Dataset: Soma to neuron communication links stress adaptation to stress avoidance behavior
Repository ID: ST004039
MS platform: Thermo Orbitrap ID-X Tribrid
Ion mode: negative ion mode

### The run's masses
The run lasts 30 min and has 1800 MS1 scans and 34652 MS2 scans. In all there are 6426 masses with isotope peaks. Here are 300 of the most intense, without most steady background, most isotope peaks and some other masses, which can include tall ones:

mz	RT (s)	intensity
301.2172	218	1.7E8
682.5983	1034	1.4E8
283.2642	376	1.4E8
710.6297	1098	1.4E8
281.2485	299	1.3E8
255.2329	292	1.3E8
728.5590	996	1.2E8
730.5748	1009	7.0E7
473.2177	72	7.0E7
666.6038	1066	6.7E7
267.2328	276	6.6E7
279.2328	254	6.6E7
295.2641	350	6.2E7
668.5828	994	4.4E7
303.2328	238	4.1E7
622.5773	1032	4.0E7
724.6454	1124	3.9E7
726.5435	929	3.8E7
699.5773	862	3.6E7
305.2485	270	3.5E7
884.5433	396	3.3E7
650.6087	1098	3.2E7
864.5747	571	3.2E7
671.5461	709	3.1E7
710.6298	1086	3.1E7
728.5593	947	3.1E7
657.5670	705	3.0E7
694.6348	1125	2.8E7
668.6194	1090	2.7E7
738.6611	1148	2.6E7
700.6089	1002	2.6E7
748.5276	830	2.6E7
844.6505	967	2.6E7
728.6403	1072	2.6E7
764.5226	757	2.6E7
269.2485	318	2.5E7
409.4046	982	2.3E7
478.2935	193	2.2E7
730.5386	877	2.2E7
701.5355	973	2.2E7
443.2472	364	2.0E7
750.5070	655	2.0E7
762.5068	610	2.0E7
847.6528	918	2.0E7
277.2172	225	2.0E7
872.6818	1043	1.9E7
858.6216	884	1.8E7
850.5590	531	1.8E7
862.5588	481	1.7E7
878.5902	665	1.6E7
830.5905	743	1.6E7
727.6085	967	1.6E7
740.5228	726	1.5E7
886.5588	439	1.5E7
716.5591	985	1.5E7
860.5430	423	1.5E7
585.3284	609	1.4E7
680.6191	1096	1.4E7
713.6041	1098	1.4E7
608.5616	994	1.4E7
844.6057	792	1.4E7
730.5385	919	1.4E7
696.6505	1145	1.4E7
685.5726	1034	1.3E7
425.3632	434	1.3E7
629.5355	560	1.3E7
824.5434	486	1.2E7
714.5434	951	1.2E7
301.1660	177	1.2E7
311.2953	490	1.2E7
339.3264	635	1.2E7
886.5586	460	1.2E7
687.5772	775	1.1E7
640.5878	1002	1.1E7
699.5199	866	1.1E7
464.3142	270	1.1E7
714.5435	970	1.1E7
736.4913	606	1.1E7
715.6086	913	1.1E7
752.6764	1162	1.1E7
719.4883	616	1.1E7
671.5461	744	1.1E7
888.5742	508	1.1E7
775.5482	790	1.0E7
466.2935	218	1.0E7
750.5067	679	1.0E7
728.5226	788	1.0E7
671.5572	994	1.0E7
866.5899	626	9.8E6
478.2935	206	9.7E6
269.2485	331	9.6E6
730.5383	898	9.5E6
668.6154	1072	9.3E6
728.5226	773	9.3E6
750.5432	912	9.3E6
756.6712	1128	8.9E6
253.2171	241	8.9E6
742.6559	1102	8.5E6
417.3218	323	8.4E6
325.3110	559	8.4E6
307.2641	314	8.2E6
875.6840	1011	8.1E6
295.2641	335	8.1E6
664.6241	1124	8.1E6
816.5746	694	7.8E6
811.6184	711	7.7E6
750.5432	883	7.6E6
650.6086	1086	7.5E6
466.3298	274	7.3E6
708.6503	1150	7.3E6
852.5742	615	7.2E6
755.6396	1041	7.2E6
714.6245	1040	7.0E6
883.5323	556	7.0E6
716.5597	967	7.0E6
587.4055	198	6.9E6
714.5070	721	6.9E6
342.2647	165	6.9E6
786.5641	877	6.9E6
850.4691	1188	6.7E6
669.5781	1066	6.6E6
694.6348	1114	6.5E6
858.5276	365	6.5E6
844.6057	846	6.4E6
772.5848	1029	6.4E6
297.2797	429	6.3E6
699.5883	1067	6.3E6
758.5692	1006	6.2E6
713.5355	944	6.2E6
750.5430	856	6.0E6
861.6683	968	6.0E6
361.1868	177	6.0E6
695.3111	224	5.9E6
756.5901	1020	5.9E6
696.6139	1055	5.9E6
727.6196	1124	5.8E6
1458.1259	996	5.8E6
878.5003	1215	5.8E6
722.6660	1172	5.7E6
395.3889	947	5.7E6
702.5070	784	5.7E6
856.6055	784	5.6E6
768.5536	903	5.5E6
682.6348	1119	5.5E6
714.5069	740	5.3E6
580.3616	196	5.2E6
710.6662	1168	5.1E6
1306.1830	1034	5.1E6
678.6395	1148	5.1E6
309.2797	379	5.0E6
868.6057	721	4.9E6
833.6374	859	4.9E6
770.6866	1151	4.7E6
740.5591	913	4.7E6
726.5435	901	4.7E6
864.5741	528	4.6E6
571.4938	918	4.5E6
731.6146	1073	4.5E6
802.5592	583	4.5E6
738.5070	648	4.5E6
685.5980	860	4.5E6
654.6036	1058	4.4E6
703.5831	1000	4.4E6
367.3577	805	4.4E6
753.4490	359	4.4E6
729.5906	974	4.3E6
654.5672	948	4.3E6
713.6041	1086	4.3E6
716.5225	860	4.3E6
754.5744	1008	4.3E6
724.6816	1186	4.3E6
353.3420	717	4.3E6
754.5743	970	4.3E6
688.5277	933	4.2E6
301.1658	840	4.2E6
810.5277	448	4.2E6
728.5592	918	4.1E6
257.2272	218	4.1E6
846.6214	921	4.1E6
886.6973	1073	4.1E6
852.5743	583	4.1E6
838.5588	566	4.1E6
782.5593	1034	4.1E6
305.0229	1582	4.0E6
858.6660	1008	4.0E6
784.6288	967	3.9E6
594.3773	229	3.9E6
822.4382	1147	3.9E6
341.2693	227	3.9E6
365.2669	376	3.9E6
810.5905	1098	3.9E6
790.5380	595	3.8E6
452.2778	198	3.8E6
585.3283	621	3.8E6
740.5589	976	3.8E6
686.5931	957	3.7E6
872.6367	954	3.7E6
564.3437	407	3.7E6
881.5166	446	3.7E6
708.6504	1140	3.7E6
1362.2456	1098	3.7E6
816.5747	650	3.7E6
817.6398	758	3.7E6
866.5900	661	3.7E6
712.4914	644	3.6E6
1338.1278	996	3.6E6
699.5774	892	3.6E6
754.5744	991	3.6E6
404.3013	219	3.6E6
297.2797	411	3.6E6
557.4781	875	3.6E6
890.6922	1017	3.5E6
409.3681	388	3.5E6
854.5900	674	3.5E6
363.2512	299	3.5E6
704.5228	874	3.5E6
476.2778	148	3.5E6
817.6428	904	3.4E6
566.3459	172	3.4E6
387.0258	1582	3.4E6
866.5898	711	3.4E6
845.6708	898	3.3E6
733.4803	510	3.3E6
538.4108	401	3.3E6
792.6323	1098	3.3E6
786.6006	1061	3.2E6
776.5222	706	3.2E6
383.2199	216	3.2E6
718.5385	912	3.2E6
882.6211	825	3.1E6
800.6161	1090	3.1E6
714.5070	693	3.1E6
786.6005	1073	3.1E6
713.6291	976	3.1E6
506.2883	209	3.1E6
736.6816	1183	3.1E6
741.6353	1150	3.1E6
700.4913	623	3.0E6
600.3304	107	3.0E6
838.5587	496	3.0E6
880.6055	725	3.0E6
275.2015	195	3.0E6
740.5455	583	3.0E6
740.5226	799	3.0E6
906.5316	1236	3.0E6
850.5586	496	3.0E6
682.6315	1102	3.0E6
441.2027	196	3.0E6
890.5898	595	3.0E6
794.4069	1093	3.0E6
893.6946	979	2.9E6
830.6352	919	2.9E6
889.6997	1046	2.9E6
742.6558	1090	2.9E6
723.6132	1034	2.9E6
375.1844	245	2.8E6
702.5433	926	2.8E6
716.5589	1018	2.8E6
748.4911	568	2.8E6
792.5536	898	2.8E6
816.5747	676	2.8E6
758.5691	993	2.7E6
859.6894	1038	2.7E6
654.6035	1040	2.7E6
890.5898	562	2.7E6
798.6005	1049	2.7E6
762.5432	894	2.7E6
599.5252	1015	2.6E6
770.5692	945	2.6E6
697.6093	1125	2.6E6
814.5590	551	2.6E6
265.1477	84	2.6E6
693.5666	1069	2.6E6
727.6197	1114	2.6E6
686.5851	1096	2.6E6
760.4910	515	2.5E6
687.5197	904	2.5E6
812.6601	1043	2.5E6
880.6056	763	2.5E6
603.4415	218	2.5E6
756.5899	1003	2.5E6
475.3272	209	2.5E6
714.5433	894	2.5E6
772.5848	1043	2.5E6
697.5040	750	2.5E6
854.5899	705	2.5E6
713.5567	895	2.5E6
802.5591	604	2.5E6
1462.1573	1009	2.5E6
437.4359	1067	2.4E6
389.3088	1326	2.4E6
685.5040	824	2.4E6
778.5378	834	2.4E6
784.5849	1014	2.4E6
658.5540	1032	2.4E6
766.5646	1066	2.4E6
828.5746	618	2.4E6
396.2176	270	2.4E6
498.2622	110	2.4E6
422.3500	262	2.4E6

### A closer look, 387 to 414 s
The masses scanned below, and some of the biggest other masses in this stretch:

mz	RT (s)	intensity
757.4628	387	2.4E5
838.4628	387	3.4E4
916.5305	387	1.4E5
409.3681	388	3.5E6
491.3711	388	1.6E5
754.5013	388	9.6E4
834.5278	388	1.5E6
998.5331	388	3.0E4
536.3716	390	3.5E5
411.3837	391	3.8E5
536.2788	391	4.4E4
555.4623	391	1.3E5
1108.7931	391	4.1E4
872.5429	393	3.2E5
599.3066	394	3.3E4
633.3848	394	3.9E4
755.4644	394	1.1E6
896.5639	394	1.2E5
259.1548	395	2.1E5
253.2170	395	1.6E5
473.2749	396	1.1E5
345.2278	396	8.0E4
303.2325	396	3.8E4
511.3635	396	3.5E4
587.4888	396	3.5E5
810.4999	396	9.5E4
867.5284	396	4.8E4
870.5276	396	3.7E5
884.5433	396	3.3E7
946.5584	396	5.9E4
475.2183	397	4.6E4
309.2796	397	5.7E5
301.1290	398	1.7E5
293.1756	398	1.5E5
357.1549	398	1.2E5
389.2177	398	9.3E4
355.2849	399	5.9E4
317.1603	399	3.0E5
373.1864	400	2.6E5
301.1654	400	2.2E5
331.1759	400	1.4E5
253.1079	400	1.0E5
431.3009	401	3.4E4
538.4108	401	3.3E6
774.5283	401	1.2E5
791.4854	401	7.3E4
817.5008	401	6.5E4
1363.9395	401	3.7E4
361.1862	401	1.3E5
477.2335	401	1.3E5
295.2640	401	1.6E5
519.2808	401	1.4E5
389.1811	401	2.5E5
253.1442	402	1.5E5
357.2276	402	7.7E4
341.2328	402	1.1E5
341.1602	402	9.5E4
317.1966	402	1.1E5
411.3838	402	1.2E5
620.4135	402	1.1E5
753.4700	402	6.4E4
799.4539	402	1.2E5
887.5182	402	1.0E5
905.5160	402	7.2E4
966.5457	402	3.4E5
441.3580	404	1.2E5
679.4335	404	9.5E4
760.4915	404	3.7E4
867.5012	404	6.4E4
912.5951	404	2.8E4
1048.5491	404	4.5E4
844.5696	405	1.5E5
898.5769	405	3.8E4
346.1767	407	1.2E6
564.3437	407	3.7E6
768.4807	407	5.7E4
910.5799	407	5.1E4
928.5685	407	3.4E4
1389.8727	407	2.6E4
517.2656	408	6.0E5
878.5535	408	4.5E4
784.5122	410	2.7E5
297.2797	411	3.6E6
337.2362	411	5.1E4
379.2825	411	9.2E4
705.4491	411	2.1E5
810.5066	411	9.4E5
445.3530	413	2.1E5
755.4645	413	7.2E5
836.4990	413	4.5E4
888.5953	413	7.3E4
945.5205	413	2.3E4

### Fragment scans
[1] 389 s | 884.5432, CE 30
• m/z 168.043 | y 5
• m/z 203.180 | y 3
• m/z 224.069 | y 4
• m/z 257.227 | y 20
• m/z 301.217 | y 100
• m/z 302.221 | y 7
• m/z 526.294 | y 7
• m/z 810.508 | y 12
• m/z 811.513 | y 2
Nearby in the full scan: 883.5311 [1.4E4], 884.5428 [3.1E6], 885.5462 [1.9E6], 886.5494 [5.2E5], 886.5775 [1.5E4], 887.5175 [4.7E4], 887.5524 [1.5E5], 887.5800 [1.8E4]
Level 3: PC 20:5_20:5 | C48H76NO8P | [M+CH3COO]-.
Assigned peaks:
- m/z 168.043 C4H11NO4P-
- m/z 257.227 C19H29-
- m/z 301.217 C20H29O2-
- m/z 526.294 C27H45NO7P-
- m/z 810.508 C47H73NO8P- loss of C3H6O2

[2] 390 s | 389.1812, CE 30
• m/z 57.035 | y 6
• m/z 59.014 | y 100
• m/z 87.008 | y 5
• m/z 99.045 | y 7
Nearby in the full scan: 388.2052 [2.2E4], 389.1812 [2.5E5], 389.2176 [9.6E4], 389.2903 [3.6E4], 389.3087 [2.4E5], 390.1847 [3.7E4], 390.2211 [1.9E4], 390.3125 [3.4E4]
The ion is C18H29O9-. (p = 0.98).
Assigned peaks:
- m/z 57.035 C3H5O-
- m/z 59.014 C2H3O2-
- m/z 87.008 C3H3O3-
- m/z 99.045 C5H7O2-

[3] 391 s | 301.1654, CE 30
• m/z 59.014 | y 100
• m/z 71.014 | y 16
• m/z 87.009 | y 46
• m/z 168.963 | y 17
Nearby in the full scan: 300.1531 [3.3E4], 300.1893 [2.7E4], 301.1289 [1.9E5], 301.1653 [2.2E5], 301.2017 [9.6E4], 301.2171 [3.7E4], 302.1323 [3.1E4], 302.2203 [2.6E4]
The ion is C15H25O6-. (p = 0.99).
Assigned peaks:
- m/z 59.014 C2H3O2-
- m/z 71.014 C3H3O2-
- m/z 87.009 C3H3O3-

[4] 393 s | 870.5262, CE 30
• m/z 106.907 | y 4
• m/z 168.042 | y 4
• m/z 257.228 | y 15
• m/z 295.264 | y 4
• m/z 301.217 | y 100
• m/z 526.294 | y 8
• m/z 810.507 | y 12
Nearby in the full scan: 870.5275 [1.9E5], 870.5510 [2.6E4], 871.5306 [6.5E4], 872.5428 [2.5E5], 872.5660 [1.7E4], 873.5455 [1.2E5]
Comes out with scan 1, and together they fit one molecule, C48H76NO8P, as [M+CH3COO]- there and [M+HCOO]- here. The fragments point to phosphatidylcholine: PC 20:5_20:5, C48H76NO8P, [M+HCOO]-. Double-bond positions are not determined.
Assigned peaks:
- m/z 257.228 C19H29-
- m/z 295.264 C19H35O2-
- m/z 301.217 C20H29O2-
- m/z 526.294 C27H45NO7P-
- m/z 810.507 C47H73NO8P- loss of C2H4O2

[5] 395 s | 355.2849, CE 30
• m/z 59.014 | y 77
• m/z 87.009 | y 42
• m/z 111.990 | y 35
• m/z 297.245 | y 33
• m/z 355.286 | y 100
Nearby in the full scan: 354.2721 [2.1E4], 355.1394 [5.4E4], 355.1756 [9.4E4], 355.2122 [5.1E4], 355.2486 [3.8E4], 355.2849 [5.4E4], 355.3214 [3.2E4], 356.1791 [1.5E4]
The ion is C21H39O4-. (p = 0.99).
Assigned peaks:
- m/z 59.014 C2H3O2-
- m/z 87.009 C3H3O3-
- m/z 355.286 C21H39O4- (precursor)

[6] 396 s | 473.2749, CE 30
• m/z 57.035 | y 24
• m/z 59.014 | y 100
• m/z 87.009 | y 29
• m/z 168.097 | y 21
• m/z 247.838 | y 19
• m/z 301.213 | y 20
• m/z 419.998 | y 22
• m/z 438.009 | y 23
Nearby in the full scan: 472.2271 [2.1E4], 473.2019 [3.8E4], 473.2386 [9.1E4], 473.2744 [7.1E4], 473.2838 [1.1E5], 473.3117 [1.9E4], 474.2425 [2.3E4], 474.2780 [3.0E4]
Ranked ion formulas (unconfirmed): C24H41O9-, score 0.80. Assuming C24H41O9-: assigned product ions: 87.009 C3H3O3-, 59.014 C2H3O2-, 57.035 C3H5O-. The spectrum may be mixed.

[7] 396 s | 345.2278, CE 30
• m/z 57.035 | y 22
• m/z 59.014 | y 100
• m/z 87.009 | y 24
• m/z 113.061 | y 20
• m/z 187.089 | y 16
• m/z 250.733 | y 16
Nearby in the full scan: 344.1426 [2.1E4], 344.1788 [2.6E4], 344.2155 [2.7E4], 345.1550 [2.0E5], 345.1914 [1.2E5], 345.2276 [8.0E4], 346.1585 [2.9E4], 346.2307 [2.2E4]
Tentative composition C18H33O6-. (p = 0.85) The spectrum may be mixed.
Assigned peaks:
- m/z 57.035 C3H5O-
- m/z 59.014 C2H3O2-
- m/z 87.009 C3H3O3-
- m/z 113.061 C6H9O2-

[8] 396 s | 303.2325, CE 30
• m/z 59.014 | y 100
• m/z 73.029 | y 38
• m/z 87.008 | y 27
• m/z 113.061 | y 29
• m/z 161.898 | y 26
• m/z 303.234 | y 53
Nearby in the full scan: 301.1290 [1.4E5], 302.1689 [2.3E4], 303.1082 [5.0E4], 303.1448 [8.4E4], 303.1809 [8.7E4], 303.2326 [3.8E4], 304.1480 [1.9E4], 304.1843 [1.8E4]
Likely formula C20H32O2 ([M-H]-, ion C20H31O2-). (p = 0.75) The spectrum may be mixed.
Assigned peaks:
- m/z 59.014 C2H3O2-
- m/z 73.029 C3H5O2-
- m/z 113.061 C6H9O2- loss of C14H22
- m/z 303.234 C20H31O2- (precursor)

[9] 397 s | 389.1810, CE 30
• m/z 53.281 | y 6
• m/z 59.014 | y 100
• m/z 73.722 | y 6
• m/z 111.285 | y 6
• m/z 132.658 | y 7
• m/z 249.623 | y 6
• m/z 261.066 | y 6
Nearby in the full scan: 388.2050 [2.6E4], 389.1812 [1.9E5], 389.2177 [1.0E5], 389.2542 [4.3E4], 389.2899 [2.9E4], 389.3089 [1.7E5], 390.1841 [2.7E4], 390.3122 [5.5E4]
The ion is C18H29O9-. This scan alone may not settle the call. (p = 0.96) The spectrum may be mixed.
Assigned peaks:
- m/z 59.014 C2H3O2-

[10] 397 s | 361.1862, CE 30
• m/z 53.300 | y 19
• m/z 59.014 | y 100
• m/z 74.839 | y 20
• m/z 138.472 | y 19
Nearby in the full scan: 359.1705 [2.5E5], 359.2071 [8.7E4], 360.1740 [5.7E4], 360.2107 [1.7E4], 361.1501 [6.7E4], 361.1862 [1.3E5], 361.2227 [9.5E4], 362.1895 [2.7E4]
The ion is C17H29O8-. This scan alone may not settle the call. (p = 0.96) The spectrum may be mixed.
Assigned peaks:
- m/z 59.014 C2H3O2-

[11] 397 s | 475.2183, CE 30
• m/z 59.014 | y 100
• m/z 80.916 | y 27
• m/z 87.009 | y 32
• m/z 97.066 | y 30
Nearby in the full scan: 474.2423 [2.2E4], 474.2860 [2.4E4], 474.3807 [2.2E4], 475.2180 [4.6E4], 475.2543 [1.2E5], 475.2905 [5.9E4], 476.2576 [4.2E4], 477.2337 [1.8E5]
Tentative composition C22H35O11-. This ion alone may not settle the call. (p = 0.80) The spectrum may be mixed.
Assigned peaks:
- m/z 59.014 C2H3O2-
- m/z 87.009 C3H3O3-
- m/z 97.066 C6H9O-

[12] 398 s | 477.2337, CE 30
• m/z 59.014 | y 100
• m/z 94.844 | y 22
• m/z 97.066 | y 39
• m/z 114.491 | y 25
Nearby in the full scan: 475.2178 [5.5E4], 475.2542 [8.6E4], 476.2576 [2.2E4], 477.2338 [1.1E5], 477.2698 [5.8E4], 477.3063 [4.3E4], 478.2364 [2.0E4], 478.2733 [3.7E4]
Tentative composition C22H37O11-. This scan alone may not settle the call. (p = 0.83).
Assigned peaks:
- m/z 59.014 C2H3O2-
- m/z 97.066 C6H9O-

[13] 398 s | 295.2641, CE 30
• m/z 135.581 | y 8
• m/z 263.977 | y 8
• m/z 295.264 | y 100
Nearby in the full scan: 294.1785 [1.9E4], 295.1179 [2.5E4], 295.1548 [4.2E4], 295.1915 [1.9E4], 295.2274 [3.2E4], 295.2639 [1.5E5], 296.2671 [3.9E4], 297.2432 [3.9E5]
Tentative composition C19H35O2-. This scan alone may not settle the call.

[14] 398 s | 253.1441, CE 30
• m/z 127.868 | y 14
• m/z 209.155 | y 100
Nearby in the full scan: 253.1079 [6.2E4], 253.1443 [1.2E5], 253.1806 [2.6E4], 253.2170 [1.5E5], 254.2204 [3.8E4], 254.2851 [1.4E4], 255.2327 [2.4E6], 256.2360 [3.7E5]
The ion is C14H21O4-. This scan alone may not settle the call. (p = 0.97) The spectrum may be mixed.
Assigned peaks:
- m/z 209.155 C13H21O2- loss of CO2

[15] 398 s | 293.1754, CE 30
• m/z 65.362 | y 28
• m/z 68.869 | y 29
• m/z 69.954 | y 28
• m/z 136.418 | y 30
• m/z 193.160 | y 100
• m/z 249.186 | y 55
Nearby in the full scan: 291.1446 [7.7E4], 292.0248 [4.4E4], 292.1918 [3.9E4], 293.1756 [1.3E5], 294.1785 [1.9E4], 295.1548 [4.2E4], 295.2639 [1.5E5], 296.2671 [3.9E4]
The ion is C17H25O4-. (p = 1.00).
Assigned peaks:
- m/z 193.160 C13H21O- loss of C4H4O3
- m/z 249.186 C16H25O2- loss of CO2

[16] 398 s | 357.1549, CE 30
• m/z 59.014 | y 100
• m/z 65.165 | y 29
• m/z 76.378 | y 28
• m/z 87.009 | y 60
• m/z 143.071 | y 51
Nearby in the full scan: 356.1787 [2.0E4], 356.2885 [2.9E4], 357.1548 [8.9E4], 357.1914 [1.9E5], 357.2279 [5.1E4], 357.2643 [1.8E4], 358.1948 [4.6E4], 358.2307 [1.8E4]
The ion is C17H25O8-. (p = 0.96) The spectrum may be mixed.
Assigned peaks:
- m/z 59.014 C2H3O2-
- m/z 87.009 C3H3O3-
- m/z 143.071 C7H11O3-

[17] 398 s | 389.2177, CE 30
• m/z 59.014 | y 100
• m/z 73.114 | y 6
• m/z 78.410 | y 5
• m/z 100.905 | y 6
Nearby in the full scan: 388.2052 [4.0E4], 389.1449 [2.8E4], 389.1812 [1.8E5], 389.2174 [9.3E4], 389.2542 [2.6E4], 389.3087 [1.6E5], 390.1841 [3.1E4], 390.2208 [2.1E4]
The ion is C19H33O8-. This scan alone may not settle the call. (p = 0.97) The spectrum may be mixed.
Assigned peaks:
- m/z 59.014 C2H3O2-

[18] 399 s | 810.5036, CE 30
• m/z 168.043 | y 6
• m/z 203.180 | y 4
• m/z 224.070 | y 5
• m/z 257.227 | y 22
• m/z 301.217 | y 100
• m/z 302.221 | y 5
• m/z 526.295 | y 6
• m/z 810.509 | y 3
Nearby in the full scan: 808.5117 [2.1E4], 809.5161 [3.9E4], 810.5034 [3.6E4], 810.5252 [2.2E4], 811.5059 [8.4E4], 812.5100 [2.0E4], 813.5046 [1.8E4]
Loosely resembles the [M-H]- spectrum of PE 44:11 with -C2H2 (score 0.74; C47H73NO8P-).

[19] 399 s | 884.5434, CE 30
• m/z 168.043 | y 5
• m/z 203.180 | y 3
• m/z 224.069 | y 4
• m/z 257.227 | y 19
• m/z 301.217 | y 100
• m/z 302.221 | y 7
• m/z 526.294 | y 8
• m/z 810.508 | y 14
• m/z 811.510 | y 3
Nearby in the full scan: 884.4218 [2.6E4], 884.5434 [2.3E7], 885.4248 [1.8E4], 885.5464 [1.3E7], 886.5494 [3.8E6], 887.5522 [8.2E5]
[M+CH3COO]- of PC 20:5_20:5, C48H76NO8P (rule-based lipid annotation).
Assigned peaks:
- m/z 168.043 C4H11NO4P-
- m/z 257.227 C19H29-
- m/z 301.217 C20H29O2-
- m/z 526.294 C27H45NO7P-
- m/z 810.508 C47H73NO8P- loss of C3H6O2

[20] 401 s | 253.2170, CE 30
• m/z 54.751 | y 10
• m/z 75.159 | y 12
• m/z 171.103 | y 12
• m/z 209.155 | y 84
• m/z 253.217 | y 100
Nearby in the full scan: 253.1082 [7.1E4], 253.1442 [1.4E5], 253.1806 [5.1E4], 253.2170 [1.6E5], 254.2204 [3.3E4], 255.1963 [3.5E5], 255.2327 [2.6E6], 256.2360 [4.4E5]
Likely the lipid FA 16:1 (C16H30O2, [M-H]-). (p = 0.71) The spectrum may be mixed.
Assigned peaks:
- m/z 209.155 C13H21O2- loss of C3H8
- m/z 253.217 C16H29O2- (precursor)

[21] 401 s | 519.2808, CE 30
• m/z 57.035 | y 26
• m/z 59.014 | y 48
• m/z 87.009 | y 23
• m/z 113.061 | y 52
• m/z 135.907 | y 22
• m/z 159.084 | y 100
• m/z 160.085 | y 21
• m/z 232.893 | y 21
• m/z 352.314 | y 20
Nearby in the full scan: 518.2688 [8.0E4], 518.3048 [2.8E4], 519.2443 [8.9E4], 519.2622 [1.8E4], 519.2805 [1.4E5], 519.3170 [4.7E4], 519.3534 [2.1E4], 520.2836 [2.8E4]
Tentative composition C25H43O11-. This ion alone may not settle the call. Some main peaks are unassigned, so the spectrum may be mixed. The spectrum may be mixed.

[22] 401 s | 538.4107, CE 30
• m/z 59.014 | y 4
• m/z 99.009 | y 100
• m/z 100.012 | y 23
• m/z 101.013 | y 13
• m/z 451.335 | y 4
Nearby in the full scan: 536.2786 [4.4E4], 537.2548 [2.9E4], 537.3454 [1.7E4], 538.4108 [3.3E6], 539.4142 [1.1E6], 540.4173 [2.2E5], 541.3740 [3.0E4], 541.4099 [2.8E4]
Ranked ion formulas (unconfirmed): C31H56NO6-, score 0.77. Assuming C31H56NO6-: assigned ions: 99.009 C4H3O3-, 59.014 C2H3O2-.

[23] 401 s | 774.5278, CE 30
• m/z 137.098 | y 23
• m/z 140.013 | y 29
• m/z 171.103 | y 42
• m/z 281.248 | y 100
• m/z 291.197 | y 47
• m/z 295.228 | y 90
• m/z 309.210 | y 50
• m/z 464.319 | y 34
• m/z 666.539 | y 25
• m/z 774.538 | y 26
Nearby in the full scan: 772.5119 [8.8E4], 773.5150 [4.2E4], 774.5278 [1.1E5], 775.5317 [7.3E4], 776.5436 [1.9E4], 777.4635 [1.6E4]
Tentatively the lipid PE 36:2;O2 (C41H78NO10P, [M-H]-). (p = 0.56).
Assigned peaks:
- m/z 140.013 C2H7NO4P-
- m/z 171.103 C9H15O3-
- m/z 281.248 C18H33O2-
- m/z 291.197 C18H27O3-
- m/z 295.228 C18H31O3-
- m/z 309.210 C21H27NO-•
- m/z 774.538 C41H77NO10P- (precursor)

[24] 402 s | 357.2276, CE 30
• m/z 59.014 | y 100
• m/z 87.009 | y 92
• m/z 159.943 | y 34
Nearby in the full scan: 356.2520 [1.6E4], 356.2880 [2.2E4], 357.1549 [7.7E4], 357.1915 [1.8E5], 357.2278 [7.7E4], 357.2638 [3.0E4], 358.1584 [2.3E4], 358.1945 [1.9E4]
The ion is C19H33O6-. (p = 0.92).
Assigned peaks:
- m/z 59.014 C2H3O2-
- m/z 87.009 C3H3O3-

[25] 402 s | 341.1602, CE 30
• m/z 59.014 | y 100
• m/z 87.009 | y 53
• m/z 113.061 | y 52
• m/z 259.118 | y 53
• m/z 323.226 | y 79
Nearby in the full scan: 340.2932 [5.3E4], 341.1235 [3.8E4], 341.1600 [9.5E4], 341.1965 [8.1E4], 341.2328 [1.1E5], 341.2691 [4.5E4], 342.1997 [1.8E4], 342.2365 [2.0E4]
Tentative composition C17H25O7-. (p = 0.62) The spectrum may be mixed.
Assigned peaks:
- m/z 59.014 C2H3O2-
- m/z 87.009 C3H3O3-
- m/z 113.061 C6H9O2-
- m/z 259.118 C12H19O6- loss of C5H6O

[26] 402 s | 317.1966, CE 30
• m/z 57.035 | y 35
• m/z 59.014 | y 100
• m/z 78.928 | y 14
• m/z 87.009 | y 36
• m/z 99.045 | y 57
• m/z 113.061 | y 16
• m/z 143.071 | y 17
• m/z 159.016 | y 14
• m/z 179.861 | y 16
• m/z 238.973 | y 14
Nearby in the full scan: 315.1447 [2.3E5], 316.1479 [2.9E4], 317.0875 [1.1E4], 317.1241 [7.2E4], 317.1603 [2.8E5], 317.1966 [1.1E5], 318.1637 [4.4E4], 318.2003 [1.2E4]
The ion is C16H29O6-. (p = 0.98).
Assigned peaks:
- m/z 57.035 C3H5O-
- m/z 59.014 C2H3O2-
- m/z 87.009 C3H3O3-
- m/z 99.045 C5H7O2-
- m/z 113.061 C6H9O2-
- m/z 143.071 C7H11O3- loss of C9H18O3

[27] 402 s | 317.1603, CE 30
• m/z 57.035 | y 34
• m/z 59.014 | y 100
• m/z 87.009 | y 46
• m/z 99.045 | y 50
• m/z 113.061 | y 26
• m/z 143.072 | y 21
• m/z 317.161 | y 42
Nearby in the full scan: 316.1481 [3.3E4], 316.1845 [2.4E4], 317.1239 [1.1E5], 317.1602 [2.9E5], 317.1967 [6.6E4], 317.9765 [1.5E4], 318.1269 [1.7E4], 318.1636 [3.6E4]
The ion is C15H25O7-. (p = 0.92).
Assigned peaks:
- m/z 57.035 C3H5O-
- m/z 59.014 C2H3O2-
- m/z 87.009 C3H3O3-
- m/z 99.045 C5H7O2-
- m/z 113.061 C6H9O2-
- m/z 143.072 C7H11O3- loss of C8H14O4
- m/z 317.161 C15H25O7- (precursor)

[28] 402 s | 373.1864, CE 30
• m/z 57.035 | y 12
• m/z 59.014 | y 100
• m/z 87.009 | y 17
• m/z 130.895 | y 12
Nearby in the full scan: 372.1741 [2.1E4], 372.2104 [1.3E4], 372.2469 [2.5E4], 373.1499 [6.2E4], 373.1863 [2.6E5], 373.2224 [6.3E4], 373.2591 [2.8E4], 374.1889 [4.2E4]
The ion is C18H29O8-. (p = 0.93).
Assigned peaks:
- m/z 57.035 C3H5O-
- m/z 59.014 C2H3O2-
- m/z 87.009 C3H3O3-

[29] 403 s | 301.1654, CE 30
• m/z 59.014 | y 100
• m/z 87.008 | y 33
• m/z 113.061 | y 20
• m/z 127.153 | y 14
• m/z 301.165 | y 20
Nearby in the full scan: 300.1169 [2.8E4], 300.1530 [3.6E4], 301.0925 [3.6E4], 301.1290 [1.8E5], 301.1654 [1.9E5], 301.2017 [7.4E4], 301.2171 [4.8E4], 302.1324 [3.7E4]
The ion is C15H25O6-. (p = 1.00).
Assigned peaks:
- m/z 59.014 C2H3O2-
- m/z 87.008 C3H3O3-
- m/z 113.061 C6H9O2- loss of C9H16O4
- m/z 301.165 C15H25O6- (precursor)

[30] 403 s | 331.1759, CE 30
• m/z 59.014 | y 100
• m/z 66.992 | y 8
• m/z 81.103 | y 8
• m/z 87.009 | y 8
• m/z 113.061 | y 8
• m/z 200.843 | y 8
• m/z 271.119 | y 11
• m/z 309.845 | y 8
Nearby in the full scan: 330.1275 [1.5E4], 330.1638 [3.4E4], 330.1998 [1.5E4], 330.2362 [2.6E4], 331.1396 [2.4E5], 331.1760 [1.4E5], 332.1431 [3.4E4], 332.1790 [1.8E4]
The ion is C16H27O7-. (p = 0.98).
Assigned peaks:
- m/z 59.014 C2H3O2-
- m/z 87.009 C3H3O3-
- m/z 113.061 C6H9O2-
- m/z 271.119 C13H19O6- loss of C3H8O

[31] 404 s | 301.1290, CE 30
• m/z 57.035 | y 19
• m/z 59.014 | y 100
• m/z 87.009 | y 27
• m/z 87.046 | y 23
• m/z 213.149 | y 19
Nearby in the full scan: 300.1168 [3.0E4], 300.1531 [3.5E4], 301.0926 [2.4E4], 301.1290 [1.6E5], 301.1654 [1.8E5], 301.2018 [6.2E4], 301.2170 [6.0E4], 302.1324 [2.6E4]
The ion is C14H21O7-. (p = 0.94).
Assigned peaks:
- m/z 57.035 C3H5O-
- m/z 59.014 C2H3O2-
- m/z 87.009 C3H3O3-
- m/z 87.046 C4H7O2-
- m/z 213.149 C12H21O3- loss of C2O4

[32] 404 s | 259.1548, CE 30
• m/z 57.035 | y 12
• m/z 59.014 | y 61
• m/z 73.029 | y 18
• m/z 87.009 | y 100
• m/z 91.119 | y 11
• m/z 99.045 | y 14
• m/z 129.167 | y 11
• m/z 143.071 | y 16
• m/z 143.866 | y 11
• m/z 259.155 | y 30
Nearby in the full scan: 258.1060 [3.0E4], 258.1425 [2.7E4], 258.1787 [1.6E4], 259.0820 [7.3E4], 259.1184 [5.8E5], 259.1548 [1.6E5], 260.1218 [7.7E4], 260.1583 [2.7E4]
The ion is C13H23O5-. (p = 1.00).
Assigned peaks:
- m/z 57.035 C3H5O-
- m/z 59.014 C2H3O2-
- m/z 73.029 C3H5O2- loss of C10H18O3
- m/z 87.009 C3H3O3- loss of C10H20O2
- m/z 99.045 C5H7O2- loss of C8H16O3
- m/z 143.071 C7H11O3- loss of C6H12O2
- m/z 259.155 C13H23O5- (precursor)

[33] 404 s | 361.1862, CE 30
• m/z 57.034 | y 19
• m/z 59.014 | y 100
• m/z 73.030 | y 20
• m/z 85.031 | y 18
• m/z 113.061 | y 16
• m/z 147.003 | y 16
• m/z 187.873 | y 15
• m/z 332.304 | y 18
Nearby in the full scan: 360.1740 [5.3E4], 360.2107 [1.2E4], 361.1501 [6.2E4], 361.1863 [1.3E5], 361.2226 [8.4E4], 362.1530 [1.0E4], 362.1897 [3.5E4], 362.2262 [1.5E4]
The ion is C17H29O8-. (p = 1.00).
Assigned peaks:
- m/z 57.034 C3H5O-
- m/z 59.014 C2H3O2-
- m/z 73.030 C3H5O2-
- m/z 113.061 C6H9O2-

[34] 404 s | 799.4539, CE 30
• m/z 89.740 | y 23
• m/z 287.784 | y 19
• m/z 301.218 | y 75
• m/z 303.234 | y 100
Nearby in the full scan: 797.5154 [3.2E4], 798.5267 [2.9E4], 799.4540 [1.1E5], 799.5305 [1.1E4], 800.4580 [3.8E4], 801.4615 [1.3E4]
Likely formula C45H69O10P ([M-H]-, ion C45H68O10P-).

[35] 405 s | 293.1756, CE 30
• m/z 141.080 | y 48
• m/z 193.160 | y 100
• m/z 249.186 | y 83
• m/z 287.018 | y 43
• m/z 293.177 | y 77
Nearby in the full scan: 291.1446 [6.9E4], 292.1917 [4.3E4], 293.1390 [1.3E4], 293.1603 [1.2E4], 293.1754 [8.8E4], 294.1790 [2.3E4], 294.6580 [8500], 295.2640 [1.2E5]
Likely formula C17H26O4 ([M-H]-, ion C17H25O4-). (p = 0.76).
Assigned peaks:
- m/z 193.160 C13H21O- loss of C4H4O3
- m/z 249.186 C16H25O2- loss of CO2
- m/z 293.177 C17H25O4- (precursor)

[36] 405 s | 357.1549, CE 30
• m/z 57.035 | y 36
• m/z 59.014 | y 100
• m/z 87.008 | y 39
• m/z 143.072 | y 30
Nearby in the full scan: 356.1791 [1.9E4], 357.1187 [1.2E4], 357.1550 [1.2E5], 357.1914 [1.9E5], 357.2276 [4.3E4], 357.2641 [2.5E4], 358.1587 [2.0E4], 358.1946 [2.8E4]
The ion is C17H25O8-. (p = 0.96).
Assigned peaks:
- m/z 57.035 C3H5O-
- m/z 59.014 C2H3O2-
- m/z 87.008 C3H3O3-
- m/z 143.072 C7H11O3-

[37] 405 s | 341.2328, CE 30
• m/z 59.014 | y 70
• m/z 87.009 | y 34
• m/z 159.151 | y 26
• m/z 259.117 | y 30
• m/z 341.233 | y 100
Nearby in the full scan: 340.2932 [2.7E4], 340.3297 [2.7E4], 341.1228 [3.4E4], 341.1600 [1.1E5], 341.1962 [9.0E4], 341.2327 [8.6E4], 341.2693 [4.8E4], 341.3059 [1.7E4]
The ion is C19H33O5-. (p = 0.96).
Assigned peaks:
- m/z 59.014 C2H3O2-
- m/z 87.009 C3H3O3-
- m/z 341.233 C19H33O5- (precursor)

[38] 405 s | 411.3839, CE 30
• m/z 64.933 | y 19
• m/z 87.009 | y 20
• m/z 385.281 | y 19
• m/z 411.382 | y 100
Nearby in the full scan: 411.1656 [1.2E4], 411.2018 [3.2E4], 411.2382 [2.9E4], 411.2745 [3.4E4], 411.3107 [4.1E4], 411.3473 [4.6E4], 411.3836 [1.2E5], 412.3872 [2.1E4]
Tentative composition C26H51O3-. This scan alone may not settle the call. The spectrum may be mixed.

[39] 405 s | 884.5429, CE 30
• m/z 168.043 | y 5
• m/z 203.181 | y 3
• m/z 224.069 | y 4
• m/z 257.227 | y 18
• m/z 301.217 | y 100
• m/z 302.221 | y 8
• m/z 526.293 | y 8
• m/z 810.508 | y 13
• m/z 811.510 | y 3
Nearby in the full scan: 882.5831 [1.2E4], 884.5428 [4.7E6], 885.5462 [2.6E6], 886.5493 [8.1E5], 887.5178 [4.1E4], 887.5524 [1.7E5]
PC 20:5_20:5, C48H76NO8P, [M+CH3COO]-; phosphatidylcholine by its class-specific fragments. Chain lengths come from the fragments; sn-positions and double-bond positions are open.
Assigned peaks:
- m/z 168.043 C4H11NO4P-
- m/z 257.227 C19H29-
- m/z 301.217 C20H29O2-
- m/z 526.293 C27H45NO7P-
- m/z 810.508 C47H73NO8P- loss of C3H6O2

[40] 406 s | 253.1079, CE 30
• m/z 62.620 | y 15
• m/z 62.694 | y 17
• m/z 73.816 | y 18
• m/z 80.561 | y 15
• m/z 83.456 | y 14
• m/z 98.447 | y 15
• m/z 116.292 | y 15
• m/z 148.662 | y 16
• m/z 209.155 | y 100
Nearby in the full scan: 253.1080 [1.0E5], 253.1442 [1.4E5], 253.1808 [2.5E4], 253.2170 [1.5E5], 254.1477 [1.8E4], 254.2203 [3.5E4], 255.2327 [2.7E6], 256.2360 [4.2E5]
Tentative composition C13H17O5-. This ion alone may not settle the call. Some main peaks are unassigned, so the spectrum may be mixed. The spectrum may be mixed.

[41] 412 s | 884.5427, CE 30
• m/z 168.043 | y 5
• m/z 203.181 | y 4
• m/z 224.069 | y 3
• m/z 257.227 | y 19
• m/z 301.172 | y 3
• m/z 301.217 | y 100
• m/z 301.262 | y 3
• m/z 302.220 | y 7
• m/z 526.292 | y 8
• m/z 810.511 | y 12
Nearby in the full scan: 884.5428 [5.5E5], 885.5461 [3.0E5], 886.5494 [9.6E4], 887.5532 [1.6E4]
PC 20:5_20:5, C48H76NO8P, [M+CH3COO]-; phosphatidylcholine by its class-specific fragments.
Assigned peaks:
- m/z 168.043 C4H11NO4P-
- m/z 257.227 C19H29-
- m/z 301.217 C20H29O2-
- m/z 526.292 C27H45NO7P-

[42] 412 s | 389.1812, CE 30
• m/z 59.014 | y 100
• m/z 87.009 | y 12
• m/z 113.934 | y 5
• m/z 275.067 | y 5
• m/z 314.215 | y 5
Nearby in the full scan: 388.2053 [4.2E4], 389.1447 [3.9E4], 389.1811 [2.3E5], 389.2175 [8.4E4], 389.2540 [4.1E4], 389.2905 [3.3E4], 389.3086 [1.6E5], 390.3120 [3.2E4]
The ion is C18H29O9-. (p = 0.94).
Assigned peaks:
- m/z 59.014 C2H3O2-
- m/z 87.009 C3H3O3-

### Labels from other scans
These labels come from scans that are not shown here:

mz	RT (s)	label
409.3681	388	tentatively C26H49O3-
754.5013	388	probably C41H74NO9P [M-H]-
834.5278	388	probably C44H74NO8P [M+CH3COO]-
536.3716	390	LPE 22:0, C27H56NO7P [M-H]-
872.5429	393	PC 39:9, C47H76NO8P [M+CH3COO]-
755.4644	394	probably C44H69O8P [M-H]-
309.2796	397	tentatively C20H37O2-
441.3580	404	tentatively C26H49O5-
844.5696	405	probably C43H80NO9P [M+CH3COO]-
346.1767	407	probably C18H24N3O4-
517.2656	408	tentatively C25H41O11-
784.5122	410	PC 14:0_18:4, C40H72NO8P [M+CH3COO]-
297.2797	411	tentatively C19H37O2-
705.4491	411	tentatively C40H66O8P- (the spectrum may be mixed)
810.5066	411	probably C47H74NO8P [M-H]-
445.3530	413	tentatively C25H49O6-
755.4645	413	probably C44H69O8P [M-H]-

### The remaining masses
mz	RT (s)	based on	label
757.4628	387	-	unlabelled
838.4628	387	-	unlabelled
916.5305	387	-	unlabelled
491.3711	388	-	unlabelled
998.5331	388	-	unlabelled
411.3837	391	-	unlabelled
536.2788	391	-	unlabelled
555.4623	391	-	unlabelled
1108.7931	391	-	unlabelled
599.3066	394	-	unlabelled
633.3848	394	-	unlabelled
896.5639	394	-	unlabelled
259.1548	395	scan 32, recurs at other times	C13H23O5- (perhaps background, or a peak's tail)
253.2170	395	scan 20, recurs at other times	likely FA 16:1, C16H30O2 [M-H]- (the spectrum may be mixed) (perhaps background, or a peak's tail)
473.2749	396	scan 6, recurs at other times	unlabelled (perhaps background, or a peak's tail)
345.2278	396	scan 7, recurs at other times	tentatively C18H33O6- (the spectrum may be mixed) (perhaps background, or a peak's tail)
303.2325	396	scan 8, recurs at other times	probably C20H32O2 [M-H]- (the spectrum may be mixed) (perhaps background, or a peak's tail)
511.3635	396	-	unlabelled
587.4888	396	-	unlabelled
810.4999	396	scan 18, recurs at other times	unlabelled (perhaps background, or a peak's tail)
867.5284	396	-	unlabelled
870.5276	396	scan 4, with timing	probably [M+HCOO]- of the molecule that gives 884.5433 (PC 20:5_20:5)
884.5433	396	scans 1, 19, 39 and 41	PC 20:5_20:5, C48H76NO8P [M+CH3COO]-
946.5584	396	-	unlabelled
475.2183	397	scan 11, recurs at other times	tentatively C22H35O11- (the spectrum may be mixed) (perhaps background, or a peak's tail)
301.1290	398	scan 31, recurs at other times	C14H21O7- (perhaps background, or a peak's tail)
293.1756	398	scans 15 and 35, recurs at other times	probably C17H26O4 [M-H]- (perhaps background, or a peak's tail)
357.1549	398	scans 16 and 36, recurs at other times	C17H25O8- (the spectrum may be mixed) (perhaps background, or a peak's tail)
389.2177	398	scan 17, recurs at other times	probably C19H33O8- (the spectrum may be mixed) (perhaps background, or a peak's tail)
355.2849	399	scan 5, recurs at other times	C21H39O4- (perhaps background, or a peak's tail)
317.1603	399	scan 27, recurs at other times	C15H25O7- (perhaps background, or a peak's tail)
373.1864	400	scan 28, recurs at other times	C18H29O8- (perhaps background, or a peak's tail)
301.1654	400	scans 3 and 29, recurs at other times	C15H25O6- (perhaps background, or a peak's tail)
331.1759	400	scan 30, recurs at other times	C16H27O7- (perhaps background, or a peak's tail)
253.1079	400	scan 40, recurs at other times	tentatively C13H17O5- (the spectrum may be mixed) (perhaps background, or a peak's tail)
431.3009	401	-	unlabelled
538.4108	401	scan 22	unlabelled
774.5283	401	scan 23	tentatively PE 36:2;O2, C41H78NO10P [M-H]-
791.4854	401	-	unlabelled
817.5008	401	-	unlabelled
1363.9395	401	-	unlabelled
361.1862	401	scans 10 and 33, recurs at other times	probably C17H29O8- (the spectrum may be mixed) (perhaps background, or a peak's tail)
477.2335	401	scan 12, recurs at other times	tentatively C22H37O11- (perhaps background, or a peak's tail)
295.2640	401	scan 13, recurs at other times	tentatively C19H35O2- (perhaps background, or a peak's tail)
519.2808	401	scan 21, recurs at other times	tentatively C25H43O11- (the spectrum may be mixed) (perhaps background, or a peak's tail)
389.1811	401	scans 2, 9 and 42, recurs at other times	C18H29O9- (perhaps background, or a peak's tail)
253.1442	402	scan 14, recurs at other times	probably C14H21O4- (the spectrum may be mixed) (perhaps background, or a peak's tail)
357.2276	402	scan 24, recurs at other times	C19H33O6- (perhaps background, or a peak's tail)
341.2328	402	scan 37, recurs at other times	C19H33O5- (perhaps background, or a peak's tail)
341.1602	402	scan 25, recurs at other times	tentatively C17H25O7- (the spectrum may be mixed) (perhaps background, or a peak's tail)
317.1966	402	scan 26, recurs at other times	C16H29O6- (perhaps background, or a peak's tail)
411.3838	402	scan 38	tentatively C26H51O3- (the spectrum may be mixed)
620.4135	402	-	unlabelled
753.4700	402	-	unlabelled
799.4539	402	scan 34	probably C45H69O10P [M-H]-
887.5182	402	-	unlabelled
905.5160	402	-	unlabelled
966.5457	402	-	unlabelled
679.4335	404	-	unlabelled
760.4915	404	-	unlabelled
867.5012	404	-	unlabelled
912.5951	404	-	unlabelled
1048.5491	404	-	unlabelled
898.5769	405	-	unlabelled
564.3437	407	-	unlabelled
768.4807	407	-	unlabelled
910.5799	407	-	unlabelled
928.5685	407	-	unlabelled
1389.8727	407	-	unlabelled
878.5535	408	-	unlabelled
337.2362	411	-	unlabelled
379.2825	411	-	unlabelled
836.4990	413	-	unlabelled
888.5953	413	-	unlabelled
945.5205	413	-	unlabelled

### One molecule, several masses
- At 396 s, 2 masses probably come from one molecule, PC 20:5_20:5 (C48H76NO8P): 884.5433 [M+CH3COO]- and 870.5276 [M+HCOO]-.